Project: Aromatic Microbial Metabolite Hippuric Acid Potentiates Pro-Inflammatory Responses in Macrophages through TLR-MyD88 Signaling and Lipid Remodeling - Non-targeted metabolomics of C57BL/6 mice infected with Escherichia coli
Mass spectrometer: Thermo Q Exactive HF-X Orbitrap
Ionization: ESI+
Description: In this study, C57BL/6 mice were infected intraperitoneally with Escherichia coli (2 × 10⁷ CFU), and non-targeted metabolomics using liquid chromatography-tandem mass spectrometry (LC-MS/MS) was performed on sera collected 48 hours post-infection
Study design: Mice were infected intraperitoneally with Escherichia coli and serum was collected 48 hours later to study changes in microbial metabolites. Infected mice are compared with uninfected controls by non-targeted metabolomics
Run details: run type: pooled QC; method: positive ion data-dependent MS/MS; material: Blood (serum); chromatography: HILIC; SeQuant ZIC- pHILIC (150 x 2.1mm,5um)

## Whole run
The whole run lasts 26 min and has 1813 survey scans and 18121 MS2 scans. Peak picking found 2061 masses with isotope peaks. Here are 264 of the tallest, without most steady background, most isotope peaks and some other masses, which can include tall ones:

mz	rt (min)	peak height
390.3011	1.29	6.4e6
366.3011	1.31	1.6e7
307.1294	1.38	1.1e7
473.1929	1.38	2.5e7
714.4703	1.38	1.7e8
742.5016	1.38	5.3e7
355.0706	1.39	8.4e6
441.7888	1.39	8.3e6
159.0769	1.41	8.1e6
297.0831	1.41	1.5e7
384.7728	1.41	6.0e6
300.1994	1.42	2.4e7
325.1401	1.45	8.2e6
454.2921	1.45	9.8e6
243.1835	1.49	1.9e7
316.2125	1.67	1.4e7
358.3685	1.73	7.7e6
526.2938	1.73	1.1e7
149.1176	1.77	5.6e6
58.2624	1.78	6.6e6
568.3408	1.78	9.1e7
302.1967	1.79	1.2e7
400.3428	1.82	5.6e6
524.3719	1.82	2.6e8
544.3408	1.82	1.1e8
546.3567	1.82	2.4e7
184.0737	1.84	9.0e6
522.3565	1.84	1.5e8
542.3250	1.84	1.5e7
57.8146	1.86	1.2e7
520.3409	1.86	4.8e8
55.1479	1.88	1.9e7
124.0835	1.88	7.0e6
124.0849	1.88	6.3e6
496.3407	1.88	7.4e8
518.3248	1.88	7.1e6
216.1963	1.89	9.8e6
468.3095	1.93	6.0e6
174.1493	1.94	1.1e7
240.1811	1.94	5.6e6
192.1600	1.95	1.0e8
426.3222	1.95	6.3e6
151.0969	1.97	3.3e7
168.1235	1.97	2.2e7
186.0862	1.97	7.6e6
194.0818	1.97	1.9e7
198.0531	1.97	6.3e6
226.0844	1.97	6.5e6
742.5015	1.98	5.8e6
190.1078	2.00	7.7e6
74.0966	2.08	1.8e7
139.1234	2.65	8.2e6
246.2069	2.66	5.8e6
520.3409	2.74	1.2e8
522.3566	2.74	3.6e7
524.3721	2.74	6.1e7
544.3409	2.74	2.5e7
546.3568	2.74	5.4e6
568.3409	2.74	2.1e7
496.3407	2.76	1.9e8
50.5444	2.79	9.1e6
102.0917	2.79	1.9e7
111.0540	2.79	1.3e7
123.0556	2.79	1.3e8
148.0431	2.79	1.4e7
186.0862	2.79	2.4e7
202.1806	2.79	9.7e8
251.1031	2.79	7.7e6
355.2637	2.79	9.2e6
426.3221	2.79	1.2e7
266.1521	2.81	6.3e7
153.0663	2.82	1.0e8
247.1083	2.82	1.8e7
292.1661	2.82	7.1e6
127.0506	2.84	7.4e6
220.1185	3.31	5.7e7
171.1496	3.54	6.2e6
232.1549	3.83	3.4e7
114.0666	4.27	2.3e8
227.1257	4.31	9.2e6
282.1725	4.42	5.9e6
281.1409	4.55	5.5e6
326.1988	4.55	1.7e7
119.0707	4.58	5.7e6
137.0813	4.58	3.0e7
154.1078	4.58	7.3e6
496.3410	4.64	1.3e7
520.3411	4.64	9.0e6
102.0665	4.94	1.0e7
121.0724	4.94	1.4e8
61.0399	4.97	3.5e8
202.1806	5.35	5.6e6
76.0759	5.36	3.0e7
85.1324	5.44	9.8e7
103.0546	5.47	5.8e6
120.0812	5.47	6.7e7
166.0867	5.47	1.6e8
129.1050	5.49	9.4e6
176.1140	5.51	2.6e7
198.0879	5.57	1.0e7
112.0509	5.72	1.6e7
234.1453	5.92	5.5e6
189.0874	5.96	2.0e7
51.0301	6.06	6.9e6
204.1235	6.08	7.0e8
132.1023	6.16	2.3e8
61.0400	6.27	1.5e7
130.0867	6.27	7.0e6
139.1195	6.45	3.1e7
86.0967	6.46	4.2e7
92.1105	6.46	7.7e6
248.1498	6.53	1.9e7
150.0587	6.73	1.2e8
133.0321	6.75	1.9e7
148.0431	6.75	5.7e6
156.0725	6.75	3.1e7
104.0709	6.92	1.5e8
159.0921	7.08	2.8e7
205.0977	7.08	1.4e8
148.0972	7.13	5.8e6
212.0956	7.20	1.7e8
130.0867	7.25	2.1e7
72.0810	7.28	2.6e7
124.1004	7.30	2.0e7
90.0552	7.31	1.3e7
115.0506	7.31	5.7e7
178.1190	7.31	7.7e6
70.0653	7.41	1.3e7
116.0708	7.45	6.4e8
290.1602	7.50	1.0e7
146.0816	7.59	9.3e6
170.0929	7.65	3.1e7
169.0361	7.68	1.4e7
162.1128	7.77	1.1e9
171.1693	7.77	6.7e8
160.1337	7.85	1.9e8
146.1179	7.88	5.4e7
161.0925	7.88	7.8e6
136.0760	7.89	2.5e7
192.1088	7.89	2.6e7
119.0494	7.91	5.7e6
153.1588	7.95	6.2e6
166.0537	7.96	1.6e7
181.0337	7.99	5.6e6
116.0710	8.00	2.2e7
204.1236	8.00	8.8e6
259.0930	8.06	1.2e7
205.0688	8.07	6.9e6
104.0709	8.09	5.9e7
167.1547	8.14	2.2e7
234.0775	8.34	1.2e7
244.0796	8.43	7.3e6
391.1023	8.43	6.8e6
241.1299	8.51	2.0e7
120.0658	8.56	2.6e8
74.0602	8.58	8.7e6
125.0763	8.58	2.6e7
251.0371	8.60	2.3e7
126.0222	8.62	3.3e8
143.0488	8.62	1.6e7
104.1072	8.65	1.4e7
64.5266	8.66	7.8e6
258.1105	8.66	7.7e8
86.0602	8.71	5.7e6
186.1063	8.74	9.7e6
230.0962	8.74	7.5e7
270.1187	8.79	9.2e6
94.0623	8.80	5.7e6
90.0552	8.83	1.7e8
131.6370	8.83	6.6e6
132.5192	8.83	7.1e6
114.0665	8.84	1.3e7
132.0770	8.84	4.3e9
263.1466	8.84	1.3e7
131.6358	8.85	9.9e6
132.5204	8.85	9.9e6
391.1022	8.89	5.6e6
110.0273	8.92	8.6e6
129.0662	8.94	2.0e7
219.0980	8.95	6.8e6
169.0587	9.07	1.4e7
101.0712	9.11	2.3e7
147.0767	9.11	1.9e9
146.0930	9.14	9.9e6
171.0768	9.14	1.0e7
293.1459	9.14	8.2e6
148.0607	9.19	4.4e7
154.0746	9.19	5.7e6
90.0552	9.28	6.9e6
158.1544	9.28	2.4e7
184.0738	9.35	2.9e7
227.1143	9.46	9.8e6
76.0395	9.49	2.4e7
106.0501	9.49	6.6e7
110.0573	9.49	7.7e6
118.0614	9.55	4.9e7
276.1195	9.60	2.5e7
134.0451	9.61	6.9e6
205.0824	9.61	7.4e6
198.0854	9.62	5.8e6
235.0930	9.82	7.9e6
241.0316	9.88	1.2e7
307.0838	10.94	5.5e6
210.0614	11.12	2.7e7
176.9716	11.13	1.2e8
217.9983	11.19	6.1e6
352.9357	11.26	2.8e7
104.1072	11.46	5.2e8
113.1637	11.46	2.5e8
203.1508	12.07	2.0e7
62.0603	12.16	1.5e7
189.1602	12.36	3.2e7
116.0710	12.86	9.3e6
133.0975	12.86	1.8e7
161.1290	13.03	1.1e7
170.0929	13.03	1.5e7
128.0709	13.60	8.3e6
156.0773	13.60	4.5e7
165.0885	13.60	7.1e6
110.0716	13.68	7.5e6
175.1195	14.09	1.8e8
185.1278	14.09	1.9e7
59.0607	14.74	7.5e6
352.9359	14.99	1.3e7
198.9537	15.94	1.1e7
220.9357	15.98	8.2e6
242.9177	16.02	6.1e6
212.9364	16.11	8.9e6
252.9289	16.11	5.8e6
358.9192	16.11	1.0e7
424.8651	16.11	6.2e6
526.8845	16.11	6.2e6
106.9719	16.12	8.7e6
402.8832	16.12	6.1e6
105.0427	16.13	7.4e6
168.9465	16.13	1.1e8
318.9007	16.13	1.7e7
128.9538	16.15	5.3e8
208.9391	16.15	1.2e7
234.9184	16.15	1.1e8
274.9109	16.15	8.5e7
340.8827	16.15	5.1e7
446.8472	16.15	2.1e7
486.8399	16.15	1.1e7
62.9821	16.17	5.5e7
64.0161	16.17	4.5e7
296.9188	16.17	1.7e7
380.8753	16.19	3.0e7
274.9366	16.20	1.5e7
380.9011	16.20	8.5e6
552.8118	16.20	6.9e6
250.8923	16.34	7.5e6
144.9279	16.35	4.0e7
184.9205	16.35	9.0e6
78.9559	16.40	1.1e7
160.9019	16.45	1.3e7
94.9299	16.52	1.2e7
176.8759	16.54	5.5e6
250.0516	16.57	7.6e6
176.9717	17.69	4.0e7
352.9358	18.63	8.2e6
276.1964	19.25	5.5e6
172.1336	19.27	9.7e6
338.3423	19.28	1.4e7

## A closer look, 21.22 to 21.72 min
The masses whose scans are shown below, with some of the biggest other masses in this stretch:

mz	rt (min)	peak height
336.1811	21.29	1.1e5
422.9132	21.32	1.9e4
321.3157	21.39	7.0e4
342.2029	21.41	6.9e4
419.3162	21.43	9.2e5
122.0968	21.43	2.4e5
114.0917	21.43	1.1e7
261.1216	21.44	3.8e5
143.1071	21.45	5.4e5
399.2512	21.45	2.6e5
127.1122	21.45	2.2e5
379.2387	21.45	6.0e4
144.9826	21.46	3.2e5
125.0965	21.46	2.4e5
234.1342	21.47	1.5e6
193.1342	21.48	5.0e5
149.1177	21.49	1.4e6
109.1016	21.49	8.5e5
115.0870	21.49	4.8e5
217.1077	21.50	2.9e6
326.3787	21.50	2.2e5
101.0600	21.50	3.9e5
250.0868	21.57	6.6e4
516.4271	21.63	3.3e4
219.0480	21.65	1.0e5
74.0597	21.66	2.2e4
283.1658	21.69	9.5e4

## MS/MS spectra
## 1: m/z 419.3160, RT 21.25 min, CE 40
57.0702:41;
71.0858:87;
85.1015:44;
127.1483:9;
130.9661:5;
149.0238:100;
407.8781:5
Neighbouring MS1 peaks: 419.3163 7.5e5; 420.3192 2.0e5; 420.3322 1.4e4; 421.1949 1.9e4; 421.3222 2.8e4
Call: Ion formula C26H43O4+; adduct and structure open. Confidence 1.00.
Peak assignments: 57.0702: C4H9+ | 71.0858: C5H11+ | 85.1015: C6H13+ | 127.1483: C9H19+ | 149.0238: C8H5O3+

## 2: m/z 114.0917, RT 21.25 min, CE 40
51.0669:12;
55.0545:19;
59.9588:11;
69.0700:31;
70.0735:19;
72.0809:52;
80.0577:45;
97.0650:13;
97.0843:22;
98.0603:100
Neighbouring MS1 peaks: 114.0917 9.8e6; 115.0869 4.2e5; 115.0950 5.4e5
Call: Ion C6H12NO+, likely [M+H]+ of C6H11NO; structure open. Confidence 0.99.
Ranked candidates: Caprolactam, OC1=NCCCCC1 as [M+H]+ 0.29 | beta-Homovaline, CC(C)C(N)CC(=O)O as [M+H-H2O]+ 0.07 | other 0.64
Peak assignments: 55.0545: C4H7+ (C2H5NO lost) | 69.0700: C5H9+ (CH3NO lost) | 72.0809: C4H10N+ (C2H2O lost) | 97.0650: C6H9O+ (NH3 lost) | 98.0603: C5H8NO+ (CH4 lost)

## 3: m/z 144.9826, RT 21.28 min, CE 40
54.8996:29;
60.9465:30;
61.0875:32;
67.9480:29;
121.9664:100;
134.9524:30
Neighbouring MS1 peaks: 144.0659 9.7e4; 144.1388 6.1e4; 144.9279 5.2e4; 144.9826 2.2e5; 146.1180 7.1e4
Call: Likely inorganic or metal-containing ion. Confidence 0.65.

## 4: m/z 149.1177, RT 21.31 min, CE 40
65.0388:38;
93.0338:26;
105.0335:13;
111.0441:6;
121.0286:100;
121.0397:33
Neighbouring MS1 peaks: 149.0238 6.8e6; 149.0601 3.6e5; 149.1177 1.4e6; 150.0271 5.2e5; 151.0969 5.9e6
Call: Best ion formula, uncertain: C7H17O3+. The spectrum may be mixed.

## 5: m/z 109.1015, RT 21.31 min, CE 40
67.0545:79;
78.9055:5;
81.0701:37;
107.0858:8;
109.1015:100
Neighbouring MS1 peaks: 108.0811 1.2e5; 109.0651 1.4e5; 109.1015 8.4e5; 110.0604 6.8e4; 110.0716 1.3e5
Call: Ion formula C8H13+; adduct and structure open. Confidence 0.99.
Peak assignments: 67.0545: C5H7+ (C3H6 lost) | 81.0701: C6H9+ (C2H4 lost) | 109.1015: C8H13+ precursor

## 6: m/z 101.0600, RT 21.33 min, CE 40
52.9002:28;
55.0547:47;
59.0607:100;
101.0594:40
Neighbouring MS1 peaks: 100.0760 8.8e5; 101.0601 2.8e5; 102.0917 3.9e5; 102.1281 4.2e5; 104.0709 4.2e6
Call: Ion C5H9O2+, likely [M+H]+ of C5H8O2; structure open.

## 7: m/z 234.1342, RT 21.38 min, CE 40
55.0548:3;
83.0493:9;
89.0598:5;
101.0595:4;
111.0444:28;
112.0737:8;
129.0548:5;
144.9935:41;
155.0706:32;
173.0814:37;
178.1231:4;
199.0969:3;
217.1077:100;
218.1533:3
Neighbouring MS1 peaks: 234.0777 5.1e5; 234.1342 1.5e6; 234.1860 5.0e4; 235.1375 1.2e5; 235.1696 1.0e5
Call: Ion formula C10H20NO5+; adduct and structure open. Confidence 1.00.
Peak assignments: 83.0493: C5H7O+ | 89.0598: C4H9O2+ | 101.0595: C5H9O2+ | 111.0444: C6H7O2+ | 129.0548: C6H9O3+ | 155.0706: C8H11O3+ | 173.0814: C8H13O4+ (C2H7NO lost) | 217.1077: C10H17O5+ (NH3 lost)

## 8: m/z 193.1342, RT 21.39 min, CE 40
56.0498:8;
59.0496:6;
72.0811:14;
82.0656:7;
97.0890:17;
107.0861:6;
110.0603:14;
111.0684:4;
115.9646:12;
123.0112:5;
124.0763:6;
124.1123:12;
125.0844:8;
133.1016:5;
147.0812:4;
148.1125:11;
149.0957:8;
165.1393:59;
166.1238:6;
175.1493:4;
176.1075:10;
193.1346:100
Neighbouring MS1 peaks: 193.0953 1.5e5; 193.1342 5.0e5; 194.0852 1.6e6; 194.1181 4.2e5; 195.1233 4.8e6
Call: Ion formula C11H17N2O+; adduct and structure open. Confidence 0.94.
Peak assignments: 56.0498: C3H6N+ | 59.0496: C3H7O+ | 72.0811: C4H10N+ | 82.0656: C5H8N+ | 107.0861: C8H11+ (C3H6N2O lost) | 110.0603: C6H8NO+ (C5H9N lost) | 124.0763: C7H10NO+ (C4H7N lost) | 124.1123: C8H14N+ (C3H3NO lost) | 133.1016: C10H13+ (CH4N2O lost) | 147.0812: C10H11O+ (CH6N2 lost) | 148.1125: C10H14N+ (CH3NO lost) | 149.0957: C10H13O+ (CH4N2 lost) | 165.1393: C10H17N2+ (CO lost) | 166.1238: C10H16NO+ (HCN lost) | 176.1075: C11H14NO+ (NH3 lost) | 193.1346: C11H17N2O+ precursor

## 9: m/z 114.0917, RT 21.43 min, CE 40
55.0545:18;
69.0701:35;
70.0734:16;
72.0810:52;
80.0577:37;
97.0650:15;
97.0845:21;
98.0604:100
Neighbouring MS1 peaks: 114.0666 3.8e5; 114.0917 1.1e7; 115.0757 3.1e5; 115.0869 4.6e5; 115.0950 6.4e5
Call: Ion C6H12NO+, likely [M+H]+ of C6H11NO; structure open. Confidence 0.99.
Ranked candidates: Caprolactam, OC1=NCCCCC1 as [M+H]+ 0.29 | beta-Homovaline, CC(C)C(N)CC(=O)O as [M+H-H2O]+ 0.07 | other 0.64
Peak assignments: 55.0545: C4H7+ (C2H5NO lost) | 69.0701: C5H9+ (CH3NO lost) | 72.0810: C4H10N+ (C2H2O lost) | 97.0650: C6H9O+ (NH3 lost) | 98.0604: C5H8NO+ (CH4 lost)

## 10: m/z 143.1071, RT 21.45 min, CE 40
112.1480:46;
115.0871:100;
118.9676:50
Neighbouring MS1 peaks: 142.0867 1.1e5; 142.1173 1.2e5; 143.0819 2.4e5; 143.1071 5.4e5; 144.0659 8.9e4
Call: Ion formula C8H15O2+; adduct and structure open.

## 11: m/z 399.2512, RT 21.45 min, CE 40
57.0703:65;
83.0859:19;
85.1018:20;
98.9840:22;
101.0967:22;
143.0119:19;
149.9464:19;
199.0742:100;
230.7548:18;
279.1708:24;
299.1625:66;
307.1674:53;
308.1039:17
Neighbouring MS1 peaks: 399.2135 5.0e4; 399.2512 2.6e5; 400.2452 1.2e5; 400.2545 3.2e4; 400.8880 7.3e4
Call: C18H39O7P, [M+H]+: Tri(butoxyethyl)phosphate or an isomer (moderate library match). CCCCOCCOP(=O)(OCCOCCCC)OCCOCCCC.
Peak assignments: 57.0703: C4H9+ | 83.0859: C6H11+ | 98.9840: H4O4P+ | 101.0967: C6H13O+ | 199.0742: C6H16O5P+ | 299.1625: C12H28O6P+

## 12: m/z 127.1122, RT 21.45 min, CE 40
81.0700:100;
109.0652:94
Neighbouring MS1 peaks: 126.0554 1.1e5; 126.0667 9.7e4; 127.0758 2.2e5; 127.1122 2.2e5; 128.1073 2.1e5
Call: Ion formula C8H15O+; adduct and structure open. Confidence 0.99.
Peak assignments: 81.0700: C6H9+ (C2H6O lost)

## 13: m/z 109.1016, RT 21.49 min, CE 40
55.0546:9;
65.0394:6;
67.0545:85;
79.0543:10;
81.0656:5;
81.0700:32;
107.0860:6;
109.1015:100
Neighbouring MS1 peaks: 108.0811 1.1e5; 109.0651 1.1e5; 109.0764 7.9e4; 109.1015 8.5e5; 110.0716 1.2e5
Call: Ion formula C8H13+; adduct and structure open. Confidence 1.00.
Peak assignments: 55.0546: C4H7+ (C4H6 lost) | 65.0394: C5H5+ (C3H8 lost) | 67.0545: C5H7+ (C3H6 lost) | 79.0543: C6H7+ (C2H6 lost) | 81.0700: C6H9+ (C2H4 lost) | 109.1015: C8H13+ precursor

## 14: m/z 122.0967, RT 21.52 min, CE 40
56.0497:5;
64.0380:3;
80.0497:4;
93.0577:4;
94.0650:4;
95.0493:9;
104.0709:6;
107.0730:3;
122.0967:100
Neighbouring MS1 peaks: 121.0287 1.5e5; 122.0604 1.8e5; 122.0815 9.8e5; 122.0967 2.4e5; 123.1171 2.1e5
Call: Ion C8H12N+, likely [M+H]+ of C8H11N; structure open. Confidence 0.96. The spectrum may be mixed.
Ranked candidates for C8H11N [M+H]+: 5-Ethyl-2-methylpyridine, CCc1ccc(C)nc1 0.44 | N-ethylaniline, CCNc1ccccc1 0.11 | Propylpyridine, CCCc1ccccn1 0.08 | other 0.37
Peak assignments: 56.0497: C3H6N+ (C5H6 lost) | 80.0497: C5H6N+ (C3H6 lost) | 93.0577: C6H7N+• | 94.0650: C6H8N+ (C2H4 lost) | 107.0730: C7H9N+• | 122.0967: C8H12N+ precursor

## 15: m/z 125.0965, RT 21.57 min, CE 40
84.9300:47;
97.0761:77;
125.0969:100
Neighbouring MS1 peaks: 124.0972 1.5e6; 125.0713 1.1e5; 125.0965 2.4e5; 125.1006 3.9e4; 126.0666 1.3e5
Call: Ion formula C8H13O+; adduct and structure open. Possibly formed in the source. The spectrum may be mixed.

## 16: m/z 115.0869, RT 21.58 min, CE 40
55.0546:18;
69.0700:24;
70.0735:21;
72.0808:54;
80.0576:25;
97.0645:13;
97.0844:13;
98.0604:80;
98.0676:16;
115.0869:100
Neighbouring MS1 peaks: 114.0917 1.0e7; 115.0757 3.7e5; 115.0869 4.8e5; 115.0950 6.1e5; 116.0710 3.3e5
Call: Neutral losses: NH3 to 98.0604, HNCO to 72.0808. Low-mass fragments fit 98.0604 C5H8NO+, 72.0808 C4H10N+, 69.0700 C5H9+, 55.0546 C4H7+. No formula scored well. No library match. The spectrum may be mixed.

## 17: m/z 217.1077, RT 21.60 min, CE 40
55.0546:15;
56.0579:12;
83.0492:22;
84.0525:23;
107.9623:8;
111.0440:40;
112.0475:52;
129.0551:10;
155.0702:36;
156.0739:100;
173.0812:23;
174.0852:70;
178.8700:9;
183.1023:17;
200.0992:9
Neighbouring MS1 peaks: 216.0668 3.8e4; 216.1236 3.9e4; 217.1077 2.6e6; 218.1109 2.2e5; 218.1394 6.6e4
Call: Best ion formula, uncertain: C10H17O5+. This ion alone may not settle the call. Some main peaks are unassigned, so the spectrum may be mixed.

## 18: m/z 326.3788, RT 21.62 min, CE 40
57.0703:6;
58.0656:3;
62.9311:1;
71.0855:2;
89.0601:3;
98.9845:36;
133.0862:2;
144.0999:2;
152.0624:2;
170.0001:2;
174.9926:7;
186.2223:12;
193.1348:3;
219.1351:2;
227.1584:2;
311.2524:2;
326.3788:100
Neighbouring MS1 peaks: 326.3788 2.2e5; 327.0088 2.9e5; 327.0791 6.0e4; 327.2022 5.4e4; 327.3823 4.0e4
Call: Ion formula C22H48N+; adduct and structure open.

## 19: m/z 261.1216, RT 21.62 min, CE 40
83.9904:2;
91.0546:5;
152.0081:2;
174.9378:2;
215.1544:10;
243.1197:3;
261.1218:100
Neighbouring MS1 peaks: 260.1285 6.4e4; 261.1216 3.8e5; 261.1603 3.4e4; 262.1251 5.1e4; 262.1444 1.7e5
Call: Best ion formula, uncertain: C12H18N2NaO3+.

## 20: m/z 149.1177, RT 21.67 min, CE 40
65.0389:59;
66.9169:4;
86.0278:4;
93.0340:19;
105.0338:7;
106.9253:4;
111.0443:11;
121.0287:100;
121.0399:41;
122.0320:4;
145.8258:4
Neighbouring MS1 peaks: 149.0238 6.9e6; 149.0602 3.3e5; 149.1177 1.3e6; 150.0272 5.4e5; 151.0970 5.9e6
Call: Best ion formula, uncertain: C7H17O3+. The spectrum may be mixed.

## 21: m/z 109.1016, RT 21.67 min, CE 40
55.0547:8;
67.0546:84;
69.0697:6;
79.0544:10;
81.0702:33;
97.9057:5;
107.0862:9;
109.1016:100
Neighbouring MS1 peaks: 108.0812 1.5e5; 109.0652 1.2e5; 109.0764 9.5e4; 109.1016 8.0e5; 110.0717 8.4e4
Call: Ion formula C8H13+; adduct and structure open. Confidence 1.00.
Peak assignments: 55.0547: C4H7+ (C4H6 lost) | 67.0546: C5H7+ (C3H6 lost) | 69.0697: C5H9+ (C3H4 lost) | 79.0544: C6H7+ (C2H6 lost) | 81.0702: C6H9+ (C2H4 lost) | 109.1016: C8H13+ precursor

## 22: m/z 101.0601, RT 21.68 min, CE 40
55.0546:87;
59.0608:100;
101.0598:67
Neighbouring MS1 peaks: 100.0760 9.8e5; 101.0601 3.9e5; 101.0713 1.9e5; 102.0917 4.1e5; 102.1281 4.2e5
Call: Ion C5H9O2+, likely [M+H]+ of C5H8O2; structure open.

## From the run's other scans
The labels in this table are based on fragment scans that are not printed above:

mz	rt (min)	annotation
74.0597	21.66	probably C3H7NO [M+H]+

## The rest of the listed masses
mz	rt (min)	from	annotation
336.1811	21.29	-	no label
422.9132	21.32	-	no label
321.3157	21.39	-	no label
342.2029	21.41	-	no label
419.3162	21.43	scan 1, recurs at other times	C26H43O4+ (perhaps background, or a peak's tail)
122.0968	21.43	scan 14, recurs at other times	probably C8H11N [M+H]+ (the spectrum may be mixed) (perhaps background, or a peak's tail)
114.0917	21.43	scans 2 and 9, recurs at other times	probably C6H11NO [M+H]+ (perhaps background, or a peak's tail)
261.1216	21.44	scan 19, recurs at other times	tentatively C12H18N2NaO3+ (perhaps background, or a peak's tail)
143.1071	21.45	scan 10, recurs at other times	probably C8H15O2+ (perhaps background, or a peak's tail)
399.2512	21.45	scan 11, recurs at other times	tentatively Tri(butoxyethyl)phosphate or an isomer, C18H39O7P [M+H]+, usually a lab contaminant (perhaps background, or a peak's tail)
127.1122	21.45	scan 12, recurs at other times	C8H15O+ (perhaps background, or a peak's tail)
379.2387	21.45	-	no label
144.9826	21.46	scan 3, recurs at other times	probably an inorganic or metal-containing ion (perhaps background, or a peak's tail)
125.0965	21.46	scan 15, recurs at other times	probably C8H13O+ (the spectrum may be mixed) (perhaps background, or a peak's tail)
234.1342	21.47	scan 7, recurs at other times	C10H20NO5+ (perhaps background, or a peak's tail)
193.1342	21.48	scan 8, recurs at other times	C11H17N2O+ (perhaps background, or a peak's tail)
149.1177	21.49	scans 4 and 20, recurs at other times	tentatively C7H17O3+ (the spectrum may be mixed) (perhaps background, or a peak's tail)
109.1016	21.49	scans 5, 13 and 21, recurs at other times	C8H13+ (perhaps background, or a peak's tail)
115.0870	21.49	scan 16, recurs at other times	no label (perhaps background, or a peak's tail)
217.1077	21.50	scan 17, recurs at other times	tentatively C10H17O5+ (the spectrum may be mixed) (perhaps background, or a peak's tail)
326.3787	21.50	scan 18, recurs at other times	probably C22H48N+ (perhaps background, or a peak's tail)
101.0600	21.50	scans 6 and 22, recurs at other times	probably C5H8O2 [M+H]+ (perhaps background, or a peak's tail)
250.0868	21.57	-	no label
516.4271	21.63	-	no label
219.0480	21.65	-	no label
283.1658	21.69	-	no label